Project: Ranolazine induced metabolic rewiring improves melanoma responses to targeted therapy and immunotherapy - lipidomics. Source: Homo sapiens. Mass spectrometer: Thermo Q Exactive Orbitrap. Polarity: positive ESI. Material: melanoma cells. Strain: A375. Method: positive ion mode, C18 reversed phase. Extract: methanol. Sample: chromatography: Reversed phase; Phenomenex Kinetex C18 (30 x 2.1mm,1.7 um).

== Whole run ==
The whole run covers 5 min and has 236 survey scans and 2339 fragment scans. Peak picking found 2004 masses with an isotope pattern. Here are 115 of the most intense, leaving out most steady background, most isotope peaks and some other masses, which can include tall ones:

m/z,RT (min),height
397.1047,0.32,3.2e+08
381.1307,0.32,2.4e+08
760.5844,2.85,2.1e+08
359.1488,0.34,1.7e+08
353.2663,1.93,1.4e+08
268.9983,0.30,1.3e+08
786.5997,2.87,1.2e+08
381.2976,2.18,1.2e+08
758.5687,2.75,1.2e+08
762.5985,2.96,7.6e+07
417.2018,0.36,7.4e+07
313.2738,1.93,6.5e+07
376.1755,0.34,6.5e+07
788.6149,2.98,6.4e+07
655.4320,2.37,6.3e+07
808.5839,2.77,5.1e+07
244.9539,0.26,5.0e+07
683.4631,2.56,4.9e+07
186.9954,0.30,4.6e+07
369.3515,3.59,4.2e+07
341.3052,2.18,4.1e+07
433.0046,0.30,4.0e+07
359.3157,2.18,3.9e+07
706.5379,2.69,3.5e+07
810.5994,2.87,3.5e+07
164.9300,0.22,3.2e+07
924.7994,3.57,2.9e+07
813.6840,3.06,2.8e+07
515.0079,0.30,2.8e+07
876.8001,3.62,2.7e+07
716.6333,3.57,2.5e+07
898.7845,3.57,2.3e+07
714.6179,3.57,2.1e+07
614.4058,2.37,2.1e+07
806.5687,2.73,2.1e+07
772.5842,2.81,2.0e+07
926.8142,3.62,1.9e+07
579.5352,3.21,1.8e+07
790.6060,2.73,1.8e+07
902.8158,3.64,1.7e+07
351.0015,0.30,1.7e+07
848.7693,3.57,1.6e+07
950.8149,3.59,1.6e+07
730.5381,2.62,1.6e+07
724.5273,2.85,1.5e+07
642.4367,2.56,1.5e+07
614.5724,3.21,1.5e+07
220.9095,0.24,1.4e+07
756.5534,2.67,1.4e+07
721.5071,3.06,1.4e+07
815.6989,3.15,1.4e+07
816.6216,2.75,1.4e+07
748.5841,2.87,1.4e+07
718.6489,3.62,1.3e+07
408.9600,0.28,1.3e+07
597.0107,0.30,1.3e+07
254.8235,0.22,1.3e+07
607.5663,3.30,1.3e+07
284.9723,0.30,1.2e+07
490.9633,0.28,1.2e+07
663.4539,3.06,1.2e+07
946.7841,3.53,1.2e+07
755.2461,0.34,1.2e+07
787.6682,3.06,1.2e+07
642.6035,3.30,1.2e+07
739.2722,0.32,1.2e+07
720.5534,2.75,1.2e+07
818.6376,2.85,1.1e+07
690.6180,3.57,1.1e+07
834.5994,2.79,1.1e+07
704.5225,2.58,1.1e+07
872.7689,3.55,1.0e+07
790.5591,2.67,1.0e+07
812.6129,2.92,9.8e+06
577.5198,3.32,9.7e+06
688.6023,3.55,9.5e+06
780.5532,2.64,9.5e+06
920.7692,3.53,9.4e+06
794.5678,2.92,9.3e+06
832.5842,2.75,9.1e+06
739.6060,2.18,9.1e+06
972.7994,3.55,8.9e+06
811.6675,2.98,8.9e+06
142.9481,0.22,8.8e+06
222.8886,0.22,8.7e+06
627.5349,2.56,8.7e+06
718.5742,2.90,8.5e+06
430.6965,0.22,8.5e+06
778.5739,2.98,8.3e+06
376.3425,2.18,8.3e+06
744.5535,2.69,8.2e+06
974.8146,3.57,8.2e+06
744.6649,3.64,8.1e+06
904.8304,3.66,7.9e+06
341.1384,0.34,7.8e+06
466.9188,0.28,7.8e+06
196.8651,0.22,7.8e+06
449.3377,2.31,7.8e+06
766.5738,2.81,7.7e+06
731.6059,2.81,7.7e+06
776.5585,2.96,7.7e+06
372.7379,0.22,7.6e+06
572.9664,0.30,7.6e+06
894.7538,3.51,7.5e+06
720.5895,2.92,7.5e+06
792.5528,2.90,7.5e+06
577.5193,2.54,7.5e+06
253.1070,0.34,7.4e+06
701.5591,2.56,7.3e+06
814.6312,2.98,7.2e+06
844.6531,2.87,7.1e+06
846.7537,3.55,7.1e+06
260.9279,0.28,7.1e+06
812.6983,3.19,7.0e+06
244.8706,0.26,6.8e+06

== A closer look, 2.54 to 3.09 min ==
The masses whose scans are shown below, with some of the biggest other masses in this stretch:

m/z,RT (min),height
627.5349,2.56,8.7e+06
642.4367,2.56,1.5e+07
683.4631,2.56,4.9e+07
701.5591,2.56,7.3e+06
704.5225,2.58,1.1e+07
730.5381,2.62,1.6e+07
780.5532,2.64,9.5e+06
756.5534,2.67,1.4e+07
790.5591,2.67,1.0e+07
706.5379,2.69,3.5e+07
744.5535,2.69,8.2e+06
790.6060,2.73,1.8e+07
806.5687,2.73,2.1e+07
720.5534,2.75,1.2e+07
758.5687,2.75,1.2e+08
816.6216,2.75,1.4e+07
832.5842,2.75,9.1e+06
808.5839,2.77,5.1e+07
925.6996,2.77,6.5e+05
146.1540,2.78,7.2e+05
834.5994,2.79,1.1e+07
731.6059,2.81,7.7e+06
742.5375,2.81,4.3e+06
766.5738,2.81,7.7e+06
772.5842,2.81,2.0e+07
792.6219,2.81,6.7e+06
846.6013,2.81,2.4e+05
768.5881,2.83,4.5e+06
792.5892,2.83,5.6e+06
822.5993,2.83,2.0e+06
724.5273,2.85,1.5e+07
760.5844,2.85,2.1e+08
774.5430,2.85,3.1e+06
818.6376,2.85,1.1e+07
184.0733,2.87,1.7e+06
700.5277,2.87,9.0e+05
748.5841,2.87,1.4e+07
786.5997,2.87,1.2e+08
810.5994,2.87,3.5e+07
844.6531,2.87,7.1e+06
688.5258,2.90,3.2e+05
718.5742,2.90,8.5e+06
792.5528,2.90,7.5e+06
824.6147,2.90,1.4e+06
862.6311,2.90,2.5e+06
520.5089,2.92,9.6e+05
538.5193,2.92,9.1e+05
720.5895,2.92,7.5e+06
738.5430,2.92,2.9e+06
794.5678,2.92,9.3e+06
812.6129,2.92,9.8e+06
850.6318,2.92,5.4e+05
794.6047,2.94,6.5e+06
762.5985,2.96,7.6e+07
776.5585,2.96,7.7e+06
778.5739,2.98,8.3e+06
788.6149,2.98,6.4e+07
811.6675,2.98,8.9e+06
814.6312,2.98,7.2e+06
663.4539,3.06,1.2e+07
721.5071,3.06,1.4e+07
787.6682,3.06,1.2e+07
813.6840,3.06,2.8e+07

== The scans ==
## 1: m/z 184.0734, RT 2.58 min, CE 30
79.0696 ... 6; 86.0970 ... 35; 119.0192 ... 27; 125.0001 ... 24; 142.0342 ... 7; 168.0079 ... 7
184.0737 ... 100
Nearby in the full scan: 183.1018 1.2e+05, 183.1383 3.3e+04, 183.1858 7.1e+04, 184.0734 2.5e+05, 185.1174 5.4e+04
Ion formula C5H15NO4P+; adduct and structure open. May be an in-source fragment. Estimated probability 1.00.
Assigned peaks:
86.0970: C5H12N+ (loss of H3PO4)
125.0001: C2H6O4P+ (loss of C3H9N)
184.0737: precursor

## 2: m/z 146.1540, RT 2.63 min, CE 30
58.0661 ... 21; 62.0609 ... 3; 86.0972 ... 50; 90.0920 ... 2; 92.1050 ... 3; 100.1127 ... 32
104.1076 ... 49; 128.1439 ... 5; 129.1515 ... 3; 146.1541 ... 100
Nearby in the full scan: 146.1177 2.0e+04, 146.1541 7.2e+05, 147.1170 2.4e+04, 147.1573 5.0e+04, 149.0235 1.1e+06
Ion C8H20NO+, likely [M+H]+ of C8H19NO; structure open. Estimated probability 0.90.
Ranked candidates for C8H19NO [M+H]+:
N-ethyl-N-propylpropan-1-amine oxide, CCC[N+]([O-])(CC)CCC (0.31)
CCCC[N+](C)([O-])CCC (in silico) (0.06)
none of these (0.63)
Assigned peaks:
58.0661: C3H8N+ (loss of C5H12O)
62.0609: C2H8NO+ (loss of C6H12)
86.0972: C5H12N+ (loss of C3H8O)
90.0920: C4H12NO+ (loss of C4H8)
100.1127: C6H14N+ (loss of C2H6O)
104.1076: C5H14NO+ (loss of C3H6)
128.1439: C8H18N+ (loss of H2O)
146.1541: precursor

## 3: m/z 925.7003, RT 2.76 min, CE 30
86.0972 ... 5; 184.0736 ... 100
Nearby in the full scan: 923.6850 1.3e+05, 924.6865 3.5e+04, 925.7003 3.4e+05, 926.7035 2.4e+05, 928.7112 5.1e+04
Ion C52H98N2O9P+, likely [M+NH4]+ of C52H94NO9P; structure open. Estimated probability 0.80.
Assigned peaks:
86.0972: C5H12N+
184.0736: C5H15NO4P+

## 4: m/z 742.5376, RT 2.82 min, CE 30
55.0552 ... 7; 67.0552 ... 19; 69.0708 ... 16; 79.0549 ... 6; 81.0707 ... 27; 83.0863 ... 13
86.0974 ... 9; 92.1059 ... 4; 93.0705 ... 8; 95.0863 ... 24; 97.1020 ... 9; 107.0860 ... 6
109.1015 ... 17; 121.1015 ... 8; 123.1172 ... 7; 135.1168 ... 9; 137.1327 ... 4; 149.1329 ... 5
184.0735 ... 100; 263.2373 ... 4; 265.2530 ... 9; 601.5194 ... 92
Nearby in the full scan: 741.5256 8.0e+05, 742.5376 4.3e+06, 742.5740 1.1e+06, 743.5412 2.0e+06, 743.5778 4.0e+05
Ion formula C41H77NO8P+; adduct and structure open. Estimated probability 1.00. Likely class: Glycerophospholipids.
Assigned peaks:
55.0552: C4H7+
67.0552: C5H7+
69.0708: C5H9+
79.0549: C6H7+
81.0707: C6H9+
83.0863: C6H11+
86.0974: C5H12N+
93.0705: C7H9+
95.0863: C7H11+
97.1020: C7H13+
107.0860: C8H11+
109.1015: C8H13+
121.1015: C9H13+
123.1172: C9H15+
135.1168: C10H15+
137.1327: C10H17+
149.1329: C11H17+
184.0735: C5H15NO4P+
263.2373: C18H31O+
265.2530: C18H33O+
601.5194: C39H69O4+

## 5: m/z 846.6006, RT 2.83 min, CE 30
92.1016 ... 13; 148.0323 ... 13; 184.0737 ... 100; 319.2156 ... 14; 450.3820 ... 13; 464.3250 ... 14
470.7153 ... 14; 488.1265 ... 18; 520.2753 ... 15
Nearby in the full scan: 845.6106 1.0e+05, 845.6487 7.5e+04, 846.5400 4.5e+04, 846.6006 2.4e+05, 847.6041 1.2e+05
Ion formula C47H86NNaO8P+; adduct and structure open. This ion alone may not settle the call. Estimated probability 0.95.
Assigned peaks:
319.2156: C19H29NO3+•

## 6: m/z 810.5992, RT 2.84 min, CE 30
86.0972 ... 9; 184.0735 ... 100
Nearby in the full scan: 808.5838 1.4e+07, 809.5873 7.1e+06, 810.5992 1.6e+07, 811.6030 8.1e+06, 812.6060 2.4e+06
[M+H]+ of PC 38:4, C46H84NO8P (rule-based lipid annotation).
Assigned peaks:
86.0972: C5H12N+
184.0735: C5H15NO4P+

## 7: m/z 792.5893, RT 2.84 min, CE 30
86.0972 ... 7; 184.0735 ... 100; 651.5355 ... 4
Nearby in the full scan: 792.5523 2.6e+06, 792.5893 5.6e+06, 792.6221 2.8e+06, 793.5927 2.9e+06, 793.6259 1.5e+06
Level 3: PC O-38:6 | C46H82NO7P | [M+H]+.
Assigned peaks:
86.0972: C5H12N+
184.0735: C5H15NO4P+

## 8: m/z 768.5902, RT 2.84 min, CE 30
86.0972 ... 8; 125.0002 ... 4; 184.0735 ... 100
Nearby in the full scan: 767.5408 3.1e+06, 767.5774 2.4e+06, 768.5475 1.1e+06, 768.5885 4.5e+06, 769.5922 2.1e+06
Level 3: PC O-36:4 | C44H82NO7P | [M+H]+.
Assigned peaks:
86.0972: C5H12N+
125.0002: C2H6O4P+
184.0735: C5H15NO4P+

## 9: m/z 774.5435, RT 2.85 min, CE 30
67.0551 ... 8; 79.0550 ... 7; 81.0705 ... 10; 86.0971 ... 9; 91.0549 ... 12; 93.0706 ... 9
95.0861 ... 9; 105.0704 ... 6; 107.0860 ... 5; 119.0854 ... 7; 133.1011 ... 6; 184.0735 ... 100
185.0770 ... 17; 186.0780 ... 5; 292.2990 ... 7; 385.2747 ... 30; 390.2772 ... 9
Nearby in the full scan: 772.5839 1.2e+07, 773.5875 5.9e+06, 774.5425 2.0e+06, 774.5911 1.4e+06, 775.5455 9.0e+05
Ion formula C45H77NO7P+; adduct and structure open. Estimated probability 0.99.
Assigned peaks:
67.0551: C5H7+
79.0550: C6H7+
81.0705: C6H9+
86.0971: C5H12N+
91.0549: C7H7+
93.0706: C7H9+
95.0861: C7H11+
105.0704: C8H9+
107.0860: C8H11+
119.0854: C9H11+
133.1011: C10H13+
184.0735: C5H15NO4P+
390.2772: C20H41NO4P+

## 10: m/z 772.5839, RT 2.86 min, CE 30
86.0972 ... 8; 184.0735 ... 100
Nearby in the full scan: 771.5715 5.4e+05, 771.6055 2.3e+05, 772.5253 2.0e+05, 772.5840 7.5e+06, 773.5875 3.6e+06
Ion formula C43H83NO8P+; adduct and structure open. Estimated probability 1.00. Likely class: Glycerophospholipids.
Assigned peaks:
86.0972: C5H12N+
184.0735: C5H15NO4P+

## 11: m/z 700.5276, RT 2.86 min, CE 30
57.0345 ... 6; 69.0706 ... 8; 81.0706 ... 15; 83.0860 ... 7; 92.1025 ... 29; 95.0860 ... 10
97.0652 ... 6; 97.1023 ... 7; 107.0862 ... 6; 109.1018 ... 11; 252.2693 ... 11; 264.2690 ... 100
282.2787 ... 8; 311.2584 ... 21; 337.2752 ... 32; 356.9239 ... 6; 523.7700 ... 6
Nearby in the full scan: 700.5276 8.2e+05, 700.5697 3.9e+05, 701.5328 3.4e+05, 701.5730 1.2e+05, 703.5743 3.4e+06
Ion formula C39H75NO7P+; adduct and structure open. Estimated probability 0.95.
Assigned peaks:
57.0345: C3H5O+
69.0706: C5H9+
81.0706: C6H9+
83.0860: C6H11+
95.0860: C7H11+
97.0652: C6H9O+
97.1023: C7H13+
107.0862: C8H11+
109.1018: C8H13+
252.2693: C17H34N+
264.2690: C18H34N+
311.2584: C19H35O3+
337.2752: C21H37O3+

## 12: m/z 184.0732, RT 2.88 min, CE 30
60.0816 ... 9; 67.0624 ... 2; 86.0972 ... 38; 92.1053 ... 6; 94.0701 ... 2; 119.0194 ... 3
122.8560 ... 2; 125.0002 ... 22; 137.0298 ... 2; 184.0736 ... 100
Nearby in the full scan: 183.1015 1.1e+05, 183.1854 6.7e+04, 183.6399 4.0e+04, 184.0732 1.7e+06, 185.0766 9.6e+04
Ion formula C5H15NO4P+; adduct and structure open. May be an in-source fragment. Estimated probability 1.00.
Assigned peaks:
60.0816: C3H10N+
86.0972: C5H12N+ (loss of H3PO4)
125.0002: C2H6O4P+ (loss of C3H9N)
184.0736: precursor

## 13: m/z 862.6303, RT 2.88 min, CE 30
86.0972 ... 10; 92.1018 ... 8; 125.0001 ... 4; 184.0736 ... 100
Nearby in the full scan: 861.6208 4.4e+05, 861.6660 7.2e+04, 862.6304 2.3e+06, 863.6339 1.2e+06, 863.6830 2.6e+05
Fragments are those of a phosphatidylcholine. Mass fits PC 42:6, C50H88NO8P, as [M+H]+.
Assigned peaks:
86.0972: C5H12N+
125.0001: C2H6O4P+
184.0736: C5H15NO4P+

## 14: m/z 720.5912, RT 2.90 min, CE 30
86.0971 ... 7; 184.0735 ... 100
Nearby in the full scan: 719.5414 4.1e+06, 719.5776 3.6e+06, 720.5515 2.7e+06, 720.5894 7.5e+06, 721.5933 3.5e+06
ether phosphatidylcholine; PC O-32:0; C40H82NO7P; [M+H]+.
Assigned peaks:
86.0971: C5H12N+
184.0735: C5H15NO4P+

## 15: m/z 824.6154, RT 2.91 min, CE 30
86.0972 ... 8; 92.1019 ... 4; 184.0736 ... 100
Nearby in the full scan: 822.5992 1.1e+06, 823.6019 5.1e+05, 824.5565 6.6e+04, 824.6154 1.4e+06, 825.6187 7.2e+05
Ion formula C47H87NO8P+; adduct and structure open. Estimated probability 0.99.
Assigned peaks:
86.0972: C5H12N+
184.0736: C5H15NO4P+

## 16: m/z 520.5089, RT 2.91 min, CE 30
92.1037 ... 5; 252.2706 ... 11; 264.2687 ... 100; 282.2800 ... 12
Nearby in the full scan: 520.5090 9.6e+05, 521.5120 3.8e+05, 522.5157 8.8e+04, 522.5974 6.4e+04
The fragments point to ceramide: Cer 18:1;O2/16:0, C34H67NO3, [M+H-H2O]+. Double-bond positions are not determined.
Assigned peaks:
252.2706: C17H34N+
264.2687: C18H34N+
282.2800: C18H36NO+

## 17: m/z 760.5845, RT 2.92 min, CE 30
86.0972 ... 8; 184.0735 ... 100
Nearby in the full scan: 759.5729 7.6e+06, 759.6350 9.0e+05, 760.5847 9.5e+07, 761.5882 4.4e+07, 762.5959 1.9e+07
Fragments are those of a phosphatidylcholine. Mass fits PC 34:1, C42H82NO8P, as [M+H]+.
Assigned peaks:
86.0972: C5H12N+
184.0735: C5H15NO4P+

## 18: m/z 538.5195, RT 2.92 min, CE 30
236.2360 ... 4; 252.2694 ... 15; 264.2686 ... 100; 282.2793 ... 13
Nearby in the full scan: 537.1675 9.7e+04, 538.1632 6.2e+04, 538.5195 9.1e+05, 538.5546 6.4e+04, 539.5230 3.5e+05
Fragments are those of a ceramide. Mass fits Cer 18:1;O2/16:0, C34H67NO3, as [M+H]+.
Assigned peaks:
252.2694: C17H34N+
282.2793: C18H36NO+

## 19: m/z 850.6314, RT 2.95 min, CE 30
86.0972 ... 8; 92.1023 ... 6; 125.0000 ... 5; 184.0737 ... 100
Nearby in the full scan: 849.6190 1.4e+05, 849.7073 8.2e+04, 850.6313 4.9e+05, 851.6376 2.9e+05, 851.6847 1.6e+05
Ion formula C49H89NO8P+; adduct and structure open. Estimated probability 0.98.
Assigned peaks:
86.0972: C5H12N+
125.0000: C2H6O4P+
184.0737: C5H15NO4P+

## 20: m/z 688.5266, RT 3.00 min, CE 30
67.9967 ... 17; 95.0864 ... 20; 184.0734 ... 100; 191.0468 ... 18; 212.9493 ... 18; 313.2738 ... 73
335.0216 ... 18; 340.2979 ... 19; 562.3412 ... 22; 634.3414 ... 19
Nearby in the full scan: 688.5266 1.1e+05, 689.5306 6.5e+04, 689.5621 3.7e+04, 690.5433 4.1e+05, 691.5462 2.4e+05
Level 3: PC O-30:2 | C38H74NO7P | [M+H]+.
Assigned peaks:
95.0864: C7H11+
184.0734: C5H15NO4P+
191.0468: C7H12O4P+

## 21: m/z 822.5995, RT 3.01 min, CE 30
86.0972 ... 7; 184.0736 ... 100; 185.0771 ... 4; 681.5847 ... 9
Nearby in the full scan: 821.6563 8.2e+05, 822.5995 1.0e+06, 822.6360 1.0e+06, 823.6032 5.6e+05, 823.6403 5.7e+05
Ion formula C47H85NO8P+; adduct and structure open. Estimated probability 0.99. Likely class: Glycerophospholipids.
Assigned peaks:
86.0972: C5H12N+
184.0736: C5H15NO4P+
681.5847: C45H77O4+

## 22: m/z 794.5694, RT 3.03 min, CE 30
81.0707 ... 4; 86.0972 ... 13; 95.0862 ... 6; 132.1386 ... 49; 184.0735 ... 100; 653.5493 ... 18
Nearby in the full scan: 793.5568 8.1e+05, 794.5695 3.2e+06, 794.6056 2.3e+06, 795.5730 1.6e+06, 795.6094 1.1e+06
Ion formula C45H81NO8P+; adduct and structure open. Estimated probability 0.95.
Assigned peaks:
81.0707: C6H9+
86.0972: C5H12N+
95.0862: C7H11+
132.1386: C7H18NO+
184.0735: C5H15NO4P+

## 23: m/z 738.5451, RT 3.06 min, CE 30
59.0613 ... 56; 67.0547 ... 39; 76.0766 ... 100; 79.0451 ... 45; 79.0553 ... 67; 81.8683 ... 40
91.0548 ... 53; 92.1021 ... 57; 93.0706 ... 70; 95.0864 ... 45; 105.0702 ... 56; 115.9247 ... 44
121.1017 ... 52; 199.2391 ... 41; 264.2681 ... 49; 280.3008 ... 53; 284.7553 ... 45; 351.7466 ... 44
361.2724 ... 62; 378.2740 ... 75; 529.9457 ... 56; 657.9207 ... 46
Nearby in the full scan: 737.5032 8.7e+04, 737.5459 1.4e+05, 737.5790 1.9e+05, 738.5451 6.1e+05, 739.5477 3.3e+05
Tentative composition C42H77NO7P+. This scan alone may not settle the call.

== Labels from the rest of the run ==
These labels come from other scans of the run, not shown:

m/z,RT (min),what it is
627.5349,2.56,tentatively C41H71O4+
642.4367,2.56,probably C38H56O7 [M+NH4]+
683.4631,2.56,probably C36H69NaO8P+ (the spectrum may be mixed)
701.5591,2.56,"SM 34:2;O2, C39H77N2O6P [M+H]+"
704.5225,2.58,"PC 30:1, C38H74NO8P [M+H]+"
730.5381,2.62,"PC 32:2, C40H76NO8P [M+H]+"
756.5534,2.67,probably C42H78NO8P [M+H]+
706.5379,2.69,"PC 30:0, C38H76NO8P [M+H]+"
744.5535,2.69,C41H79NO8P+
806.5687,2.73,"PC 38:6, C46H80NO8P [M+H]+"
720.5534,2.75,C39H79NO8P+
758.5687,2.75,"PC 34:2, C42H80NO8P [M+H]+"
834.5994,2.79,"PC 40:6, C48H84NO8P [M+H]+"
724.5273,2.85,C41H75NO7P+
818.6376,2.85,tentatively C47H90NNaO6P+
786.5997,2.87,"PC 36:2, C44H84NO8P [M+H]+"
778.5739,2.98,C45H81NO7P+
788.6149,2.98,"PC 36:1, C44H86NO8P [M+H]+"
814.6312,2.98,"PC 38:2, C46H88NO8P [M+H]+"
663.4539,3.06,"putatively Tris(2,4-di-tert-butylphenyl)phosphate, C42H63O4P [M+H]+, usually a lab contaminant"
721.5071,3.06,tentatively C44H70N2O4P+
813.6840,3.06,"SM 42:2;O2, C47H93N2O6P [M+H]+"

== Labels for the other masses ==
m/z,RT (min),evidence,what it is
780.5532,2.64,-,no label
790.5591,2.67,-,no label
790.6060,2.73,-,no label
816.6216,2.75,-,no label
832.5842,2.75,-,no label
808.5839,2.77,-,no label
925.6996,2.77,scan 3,probably C52H94NO9P [M+NH4]+
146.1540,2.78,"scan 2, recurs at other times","probably C8H19NO [M+H]+ (perhaps background, or a peak's tail)"
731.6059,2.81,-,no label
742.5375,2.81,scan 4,C41H77NO8P+
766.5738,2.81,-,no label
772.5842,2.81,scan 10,C43H83NO8P+
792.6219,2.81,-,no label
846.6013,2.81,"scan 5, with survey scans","probably an isotope peak of 844.6060, and not the ion that its scan alone suggests"
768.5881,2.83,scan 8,"PC O-36:4, C44H82NO7P [M+H]+"
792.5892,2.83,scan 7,"PC O-38:6, C46H82NO7P [M+H]+"
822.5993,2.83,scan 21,C47H85NO8P+
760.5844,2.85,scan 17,"PC 34:1, C42H82NO8P [M+H]+"
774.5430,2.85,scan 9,C45H77NO7P+
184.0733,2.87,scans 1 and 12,C5H15NO4P+
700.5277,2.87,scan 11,C39H75NO7P+
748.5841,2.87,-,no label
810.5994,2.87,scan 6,"PC 38:4, C46H84NO8P [M+H]+"
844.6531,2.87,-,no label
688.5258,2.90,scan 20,"PC O-30:2, C38H74NO7P [M+H]+"
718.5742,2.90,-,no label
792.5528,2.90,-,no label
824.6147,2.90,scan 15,C47H87NO8P+
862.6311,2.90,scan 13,"PC 42:6, C50H88NO8P [M+H]+"
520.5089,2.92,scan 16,"Cer 18:1;O2/16:0, C34H67NO3 [M+H-H2O]+"
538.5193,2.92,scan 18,"Cer 18:1;O2/16:0, C34H67NO3 [M+H]+"
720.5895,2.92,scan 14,"PC O-32:0, C40H82NO7P [M+H]+"
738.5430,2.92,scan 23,tentatively C42H77NO7P+
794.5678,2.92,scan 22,C45H81NO8P+
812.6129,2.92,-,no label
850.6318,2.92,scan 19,C49H89NO8P+
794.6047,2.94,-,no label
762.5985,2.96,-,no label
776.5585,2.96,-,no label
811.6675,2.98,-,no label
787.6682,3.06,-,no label